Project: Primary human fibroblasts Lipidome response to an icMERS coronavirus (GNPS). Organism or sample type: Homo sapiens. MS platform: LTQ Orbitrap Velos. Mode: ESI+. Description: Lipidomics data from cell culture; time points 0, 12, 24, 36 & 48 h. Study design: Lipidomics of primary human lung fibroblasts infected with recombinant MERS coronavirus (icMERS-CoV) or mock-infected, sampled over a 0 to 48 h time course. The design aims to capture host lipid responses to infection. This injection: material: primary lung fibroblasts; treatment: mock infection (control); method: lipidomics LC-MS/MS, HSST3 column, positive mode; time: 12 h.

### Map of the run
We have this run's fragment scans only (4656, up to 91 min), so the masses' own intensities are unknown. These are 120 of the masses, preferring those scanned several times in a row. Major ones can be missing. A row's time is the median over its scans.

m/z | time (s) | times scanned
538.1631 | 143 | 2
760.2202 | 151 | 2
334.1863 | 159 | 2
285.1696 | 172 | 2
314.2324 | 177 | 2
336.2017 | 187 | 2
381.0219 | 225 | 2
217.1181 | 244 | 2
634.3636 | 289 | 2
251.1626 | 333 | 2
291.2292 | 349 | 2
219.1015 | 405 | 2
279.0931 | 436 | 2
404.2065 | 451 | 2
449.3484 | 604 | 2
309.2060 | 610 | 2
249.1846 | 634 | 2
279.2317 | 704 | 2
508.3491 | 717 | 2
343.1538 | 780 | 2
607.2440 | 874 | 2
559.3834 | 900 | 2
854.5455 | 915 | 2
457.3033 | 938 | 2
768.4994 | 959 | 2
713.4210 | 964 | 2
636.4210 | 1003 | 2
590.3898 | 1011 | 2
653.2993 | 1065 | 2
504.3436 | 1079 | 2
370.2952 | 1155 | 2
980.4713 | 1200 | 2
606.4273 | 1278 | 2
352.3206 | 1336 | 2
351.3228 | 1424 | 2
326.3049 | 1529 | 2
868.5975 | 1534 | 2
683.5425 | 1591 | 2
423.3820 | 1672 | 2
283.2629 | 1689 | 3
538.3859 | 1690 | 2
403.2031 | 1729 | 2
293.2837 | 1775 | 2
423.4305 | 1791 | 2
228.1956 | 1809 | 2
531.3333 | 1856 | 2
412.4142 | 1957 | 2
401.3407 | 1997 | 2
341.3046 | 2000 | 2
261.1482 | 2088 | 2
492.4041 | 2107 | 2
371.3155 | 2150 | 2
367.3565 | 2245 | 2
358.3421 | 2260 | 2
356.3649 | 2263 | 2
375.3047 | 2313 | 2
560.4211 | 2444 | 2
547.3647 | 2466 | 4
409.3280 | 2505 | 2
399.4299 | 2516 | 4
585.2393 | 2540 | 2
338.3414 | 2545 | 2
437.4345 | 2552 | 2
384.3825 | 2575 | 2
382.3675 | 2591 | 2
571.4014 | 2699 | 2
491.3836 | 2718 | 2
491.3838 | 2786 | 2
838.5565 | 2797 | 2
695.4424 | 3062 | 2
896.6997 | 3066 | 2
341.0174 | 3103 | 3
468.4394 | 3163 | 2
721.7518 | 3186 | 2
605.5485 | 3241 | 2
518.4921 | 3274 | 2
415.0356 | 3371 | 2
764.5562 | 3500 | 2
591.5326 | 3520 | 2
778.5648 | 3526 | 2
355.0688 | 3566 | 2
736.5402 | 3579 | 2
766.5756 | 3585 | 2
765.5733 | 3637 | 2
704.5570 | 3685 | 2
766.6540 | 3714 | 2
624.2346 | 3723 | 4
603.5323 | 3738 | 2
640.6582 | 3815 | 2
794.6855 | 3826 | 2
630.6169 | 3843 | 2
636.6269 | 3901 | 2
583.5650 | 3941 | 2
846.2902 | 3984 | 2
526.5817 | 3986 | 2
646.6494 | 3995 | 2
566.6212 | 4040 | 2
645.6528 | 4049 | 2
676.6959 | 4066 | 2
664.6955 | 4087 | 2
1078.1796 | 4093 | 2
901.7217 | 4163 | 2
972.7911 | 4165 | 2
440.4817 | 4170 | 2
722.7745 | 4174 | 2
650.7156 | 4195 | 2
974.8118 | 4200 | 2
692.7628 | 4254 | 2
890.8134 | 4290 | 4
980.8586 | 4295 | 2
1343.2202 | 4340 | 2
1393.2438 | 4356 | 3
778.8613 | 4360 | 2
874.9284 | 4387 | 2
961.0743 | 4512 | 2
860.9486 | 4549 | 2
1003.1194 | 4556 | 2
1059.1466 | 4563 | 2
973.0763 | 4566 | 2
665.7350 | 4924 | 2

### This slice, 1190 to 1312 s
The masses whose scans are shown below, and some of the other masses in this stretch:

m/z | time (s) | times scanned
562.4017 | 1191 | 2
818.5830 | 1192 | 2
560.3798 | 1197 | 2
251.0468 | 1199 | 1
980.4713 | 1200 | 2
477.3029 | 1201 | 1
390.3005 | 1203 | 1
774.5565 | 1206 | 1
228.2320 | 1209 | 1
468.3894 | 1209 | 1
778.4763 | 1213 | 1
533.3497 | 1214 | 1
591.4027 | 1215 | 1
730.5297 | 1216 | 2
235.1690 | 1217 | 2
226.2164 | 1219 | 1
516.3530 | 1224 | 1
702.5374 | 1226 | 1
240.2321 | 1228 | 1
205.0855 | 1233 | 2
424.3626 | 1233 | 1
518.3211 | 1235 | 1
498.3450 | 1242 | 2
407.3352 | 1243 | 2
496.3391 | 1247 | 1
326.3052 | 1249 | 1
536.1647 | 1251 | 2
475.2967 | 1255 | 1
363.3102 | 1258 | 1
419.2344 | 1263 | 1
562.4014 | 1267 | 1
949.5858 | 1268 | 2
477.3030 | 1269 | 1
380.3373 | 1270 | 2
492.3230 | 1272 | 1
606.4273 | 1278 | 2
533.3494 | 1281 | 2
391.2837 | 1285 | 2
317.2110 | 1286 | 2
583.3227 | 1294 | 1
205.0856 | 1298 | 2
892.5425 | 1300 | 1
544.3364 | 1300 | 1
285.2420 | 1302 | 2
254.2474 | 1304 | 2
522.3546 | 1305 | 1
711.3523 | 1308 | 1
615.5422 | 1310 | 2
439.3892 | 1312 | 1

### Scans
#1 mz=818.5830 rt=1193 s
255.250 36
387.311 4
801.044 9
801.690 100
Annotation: Composition C40H84NO15+; not identified further. This scan alone may not settle the call. Much of the strong signal is not assigned to this ion.

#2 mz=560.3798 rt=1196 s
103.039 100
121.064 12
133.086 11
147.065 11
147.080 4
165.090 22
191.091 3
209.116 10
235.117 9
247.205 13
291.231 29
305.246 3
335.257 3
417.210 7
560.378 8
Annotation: [M+NH4]+ of C29H50O9; a weak lead is CCCCCCCCCc1ccc(OCCOCCOCCOCCOCCOCCOCC(=O)O)cc1 or something close to it.
Assigned peaks:
- 103.039 C4H7O3+
- 121.064 C8H9O+
- 133.086 C6H13O3+
- 147.065 C6H11O4+
- 165.090 C10H13O2+
- 209.116 C12H17O3+
- 235.117 C10H19O6+
- 247.205 C17H27O+
- 291.231 C19H31O2+
- 417.210 C20H33O9+
- 560.378 C29H54NO9+ precursor
Possible structures for C29H50O9 [M+NH4]+ (probability):
- CCCCCCCCCc1ccc(OCCOCCOCCOCCOCCOCCOCC(=O)O)cc1 (10%)
- CCC(C)CCC(CC)c1ccc(OCCOCCOCCOCCOCCOCCOCC(=O)O)cc1 (6%)
- none of these (84%)

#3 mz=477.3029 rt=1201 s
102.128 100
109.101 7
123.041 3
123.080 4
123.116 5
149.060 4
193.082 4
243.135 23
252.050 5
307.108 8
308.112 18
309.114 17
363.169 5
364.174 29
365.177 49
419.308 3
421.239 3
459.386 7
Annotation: Fragments with one fitting formula: 123.116 C9H15+, 109.101 C8H13+, 102.128 C6H16N+.

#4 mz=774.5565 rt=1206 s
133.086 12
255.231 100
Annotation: [M+NH4]+ of C38H76O14; a weak lead is CCCCCCCCCCCCCC(=O)OCCOCCOCCOCCOCCOCCOCCOCCOCCOCCOCCOCCO or something close to it.
Assigned peaks:
- 133.086 C6H13O3+
- 255.231 C16H31O2+
Possible structures for C38H76O14 [M+NH4]+ (probability):
- CCCCCCCCCCCCCC(=O)OCCOCCOCCOCCOCCOCCOCCOCCOCCOCCOCCOCCO (33%)
- none of these (67%)

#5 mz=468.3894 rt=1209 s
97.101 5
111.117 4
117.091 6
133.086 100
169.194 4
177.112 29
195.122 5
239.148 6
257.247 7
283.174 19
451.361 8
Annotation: [M+NH4]+ of C24H50O7; a weak lead is Hexaethylene glycol monododecyl ether, CCCCCCCCCCCCOCCOCCOCCOCCOCCOCCO or something close to it. Likely class: Organooxygen compounds.
Assigned peaks:
- 97.101 C7H13+
- 117.091 C6H13O2+
- 195.122 C8H19O5+
- 239.148 C10H23O6+
- 257.247 C16H33O2+
- 283.174 C12H27O7+
- 451.361 C24H51O7+ (NH3 lost)
Possible structures for C24H50O7 [M+NH4]+ (probability):
- Hexaethylene glycol monododecyl ether, CCCCCCCCCCCCOCCOCCOCCOCCOCCOCCO (34%)
- none of these (66%)

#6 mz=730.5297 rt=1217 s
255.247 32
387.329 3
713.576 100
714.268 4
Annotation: Composition C36H76NO13+; not identified further. This scan alone may not settle the call. Much of the strong signal is not assigned to this ion.

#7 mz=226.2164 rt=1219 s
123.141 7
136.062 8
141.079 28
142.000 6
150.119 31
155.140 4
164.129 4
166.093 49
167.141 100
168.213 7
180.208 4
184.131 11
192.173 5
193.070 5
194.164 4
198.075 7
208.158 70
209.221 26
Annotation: Tentative composition C14H28NO+. Much of the strong signal is not assigned to this ion.

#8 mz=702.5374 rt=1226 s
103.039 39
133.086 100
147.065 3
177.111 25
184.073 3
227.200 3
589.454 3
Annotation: C35H76NO12+; most likely C35H72O12 as [M+NH4]+. No structure assigned. Likely class: Organooxygen compounds.
Assigned peaks:
- 103.039 C4H7O3+
- 133.086 C6H13O3+
- 177.111 C8H17O4+
Possible structures for C35H72O12 [M+NH4]+ (probability):
- CCCCCCCCCCCCCOCCOCCOCCOCCOCCOCCOCCOCCOCCOCCOCCO (13%)
- CC(C)CCCCCCCCCCOCCOCCOCCOCCOCCOCCOCCOCCOCCOCCOCCO (11%)
- none of these (76%)

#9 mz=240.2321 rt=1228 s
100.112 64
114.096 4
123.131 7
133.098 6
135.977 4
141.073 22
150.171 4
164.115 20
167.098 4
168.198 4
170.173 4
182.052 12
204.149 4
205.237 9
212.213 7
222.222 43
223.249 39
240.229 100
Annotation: Precursor loses H2O to 222.222. Fragments with one fitting formula: 100.112 C6H14N+.

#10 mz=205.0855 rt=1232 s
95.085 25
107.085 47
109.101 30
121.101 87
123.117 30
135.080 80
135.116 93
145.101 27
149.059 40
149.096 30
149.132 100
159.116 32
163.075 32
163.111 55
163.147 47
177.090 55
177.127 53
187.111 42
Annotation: Composition C12H13O3+; not identified further.

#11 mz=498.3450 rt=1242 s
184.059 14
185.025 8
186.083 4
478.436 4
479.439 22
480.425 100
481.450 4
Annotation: Tentative composition C24H51NO7P+. The selected precursor is its M+2 isotope peak.

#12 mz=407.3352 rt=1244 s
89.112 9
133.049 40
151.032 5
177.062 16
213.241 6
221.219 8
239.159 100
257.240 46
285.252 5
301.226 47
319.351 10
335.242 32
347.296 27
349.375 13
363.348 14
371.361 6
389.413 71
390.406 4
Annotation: Tentative composition C22H47O6+. This scan alone may not settle the call. Much of the strong signal is not assigned to this ion.

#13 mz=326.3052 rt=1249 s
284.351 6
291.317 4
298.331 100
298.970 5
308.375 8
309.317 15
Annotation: Composition C20H40NO2+; not identified further. Much of the strong signal is not assigned to this ion.

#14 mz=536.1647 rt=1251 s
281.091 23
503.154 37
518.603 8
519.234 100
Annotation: Likely siloxane background ion. This scan alone may not settle the call.

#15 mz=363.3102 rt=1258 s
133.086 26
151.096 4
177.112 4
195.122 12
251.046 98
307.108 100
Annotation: Tentative composition C20H43O5+. Much of the strong signal is not assigned to this ion.

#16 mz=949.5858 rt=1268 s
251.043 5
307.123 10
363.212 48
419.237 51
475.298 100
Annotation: Tentative composition C56H87O8P2+. This scan alone may not settle the call.
Assigned peaks:
- 251.043 C5H17O7P2+
- 363.212 C28H27+

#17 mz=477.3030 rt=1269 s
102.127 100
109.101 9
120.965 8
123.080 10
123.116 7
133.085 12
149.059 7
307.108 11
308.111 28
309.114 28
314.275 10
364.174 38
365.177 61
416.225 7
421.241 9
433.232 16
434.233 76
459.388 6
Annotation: Fragments with one fitting formula: 123.116 C9H15+, 109.101 C8H13+, 102.127 C6H16N+.

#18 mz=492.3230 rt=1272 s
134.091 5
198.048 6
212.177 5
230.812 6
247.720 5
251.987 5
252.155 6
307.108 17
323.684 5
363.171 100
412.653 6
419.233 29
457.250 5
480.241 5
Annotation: Tentative composition C28H47NO4P+. Another ion of the same compound would help confirm this.
Assigned peaks:
- 307.108 C16H20O4P+
- 363.171 C20H28O4P+
- 419.233 C24H36O4P+ (C4H11N lost)

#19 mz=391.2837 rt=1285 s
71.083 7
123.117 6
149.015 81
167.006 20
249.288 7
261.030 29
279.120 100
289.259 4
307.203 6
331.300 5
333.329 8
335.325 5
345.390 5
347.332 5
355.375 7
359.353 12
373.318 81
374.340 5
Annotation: Tentative composition C24H39O4+. This scan alone may not settle the call. Much of the strong signal is not assigned to this ion.

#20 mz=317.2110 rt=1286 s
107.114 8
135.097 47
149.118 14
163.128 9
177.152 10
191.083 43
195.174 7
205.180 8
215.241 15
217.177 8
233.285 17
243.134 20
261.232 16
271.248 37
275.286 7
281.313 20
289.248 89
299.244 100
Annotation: Composition C20H29O3+; not identified further. This scan alone may not settle the call.

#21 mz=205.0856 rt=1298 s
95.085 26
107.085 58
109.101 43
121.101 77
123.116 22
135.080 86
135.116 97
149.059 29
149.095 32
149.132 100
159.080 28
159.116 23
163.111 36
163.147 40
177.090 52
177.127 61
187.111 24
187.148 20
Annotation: Composition C12H13O3+; not identified further.

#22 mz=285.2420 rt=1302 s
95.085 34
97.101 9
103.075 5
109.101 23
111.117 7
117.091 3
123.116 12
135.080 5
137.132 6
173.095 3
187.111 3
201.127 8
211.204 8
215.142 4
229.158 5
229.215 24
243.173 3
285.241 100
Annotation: A weak lead: MG 14:0, C17H34O4, [M+H-H2O]+.
Assigned peaks:
- 95.085 C7H11+
- 97.101 C7H13+
- 103.075 C5H11O2+
- 109.101 C8H13+
- 111.117 C8H15+
- 117.091 C6H13O2+
- 123.116 C9H15+
- 135.080 C9H11O+
- 137.132 C10H17+
- 211.204 C14H27O+ (C3H6O2 lost)
- 229.215 C14H29O2+ (C3H4O lost)
- 285.241 C17H33O3+ precursor

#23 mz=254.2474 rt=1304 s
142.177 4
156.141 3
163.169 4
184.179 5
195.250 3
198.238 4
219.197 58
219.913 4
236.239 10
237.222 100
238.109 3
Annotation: Composition C16H32NO+; not identified further.
Assigned peaks:
- 237.222 C16H29O+ (NH3 lost)

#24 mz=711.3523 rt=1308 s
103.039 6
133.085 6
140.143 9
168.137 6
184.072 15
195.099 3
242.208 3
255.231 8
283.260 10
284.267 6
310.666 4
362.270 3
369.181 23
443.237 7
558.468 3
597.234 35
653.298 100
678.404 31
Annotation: Fragments with one fitting formula: 140.143 C9H18N+, 103.039 C4H7O3+.

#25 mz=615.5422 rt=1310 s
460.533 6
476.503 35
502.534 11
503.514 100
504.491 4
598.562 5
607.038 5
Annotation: Candidate ion formulas, none certain: C39H71N2O3+, score 0.09.

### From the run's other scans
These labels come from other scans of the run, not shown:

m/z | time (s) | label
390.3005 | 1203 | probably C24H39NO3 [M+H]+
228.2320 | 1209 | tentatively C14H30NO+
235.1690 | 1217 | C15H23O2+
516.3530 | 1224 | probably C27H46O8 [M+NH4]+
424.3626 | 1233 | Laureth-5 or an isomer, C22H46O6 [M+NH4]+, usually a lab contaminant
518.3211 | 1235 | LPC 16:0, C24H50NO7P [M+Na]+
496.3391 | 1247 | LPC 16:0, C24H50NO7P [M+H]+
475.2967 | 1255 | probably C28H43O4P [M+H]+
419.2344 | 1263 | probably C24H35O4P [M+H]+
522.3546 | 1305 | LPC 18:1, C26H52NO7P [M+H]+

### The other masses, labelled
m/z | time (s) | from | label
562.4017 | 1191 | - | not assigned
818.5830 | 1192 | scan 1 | probably C40H84NO15+ (the spectrum may be mixed)
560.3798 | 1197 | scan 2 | tentatively CCCCCCCCCc1ccc(OCCOCCOCCOCCOCCOCCOCC(=O)O)cc1 or an isomer, C29H50O9 [M+NH4]+, usually a lab contaminant
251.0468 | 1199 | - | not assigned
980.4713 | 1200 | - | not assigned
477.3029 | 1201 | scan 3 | not assigned
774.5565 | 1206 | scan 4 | tentatively CCCCCCCCCCCCCC(=O)OCCOCCOCCOCCOCCOCCOCCOCCOCCOCCOCCOCCO or an isomer, C38H76O14 [M+NH4]+, usually a lab contaminant
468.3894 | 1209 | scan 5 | tentatively Hexaethylene glycol monododecyl ether or an isomer, C24H50O7 [M+NH4]+, usually a lab contaminant
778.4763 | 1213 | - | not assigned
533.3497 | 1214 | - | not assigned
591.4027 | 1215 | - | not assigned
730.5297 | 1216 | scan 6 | probably C36H76NO13+ (the spectrum may be mixed)
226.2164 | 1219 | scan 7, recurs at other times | tentatively C14H28NO+ (the spectrum may be mixed) (perhaps background, or a peak's tail)
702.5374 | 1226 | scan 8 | probably C35H72O12 [M+NH4]+
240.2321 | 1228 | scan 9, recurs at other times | not assigned (perhaps background, or a peak's tail)
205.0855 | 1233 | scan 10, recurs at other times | probably C12H13O3+ (perhaps background, or a peak's tail)
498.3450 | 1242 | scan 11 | perhaps an isotope peak of C24H51NO7P+
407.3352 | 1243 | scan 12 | tentatively C22H47O6+ (the spectrum may be mixed)
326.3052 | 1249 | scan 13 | probably C20H40NO2+ (the spectrum may be mixed)
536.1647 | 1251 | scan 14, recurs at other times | probably a siloxane background ion (perhaps background, or a peak's tail)
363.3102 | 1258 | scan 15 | tentatively C20H43O5+ (the spectrum may be mixed)
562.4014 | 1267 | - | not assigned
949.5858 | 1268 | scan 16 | tentatively C56H87O8P2+
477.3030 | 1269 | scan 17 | not assigned
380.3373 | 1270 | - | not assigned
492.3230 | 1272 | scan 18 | tentatively C28H47NO4P+
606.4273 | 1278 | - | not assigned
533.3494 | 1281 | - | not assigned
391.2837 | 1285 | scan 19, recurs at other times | tentatively C24H39O4+ (the spectrum may be mixed) (perhaps background, or a peak's tail)
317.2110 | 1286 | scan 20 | probably C20H29O3+
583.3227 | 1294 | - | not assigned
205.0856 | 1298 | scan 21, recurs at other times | probably C12H13O3+ (perhaps background, or a peak's tail)
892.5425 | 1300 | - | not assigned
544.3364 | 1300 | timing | probably [M+Na]+ of the molecule that gives 522.3546 (LPC 18:1)
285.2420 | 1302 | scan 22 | tentatively MG 14:0, C17H34O4 [M+H-H2O]+
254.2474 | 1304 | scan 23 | C16H32NO+
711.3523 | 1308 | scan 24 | not assigned
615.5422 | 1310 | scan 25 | not assigned
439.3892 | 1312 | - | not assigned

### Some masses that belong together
- At 1305 s, 2 masses probably come from one molecule, LPC 18:1 (C26H52NO7P): 522.3546 [M+H]+ and 544.3364 [M+Na]+.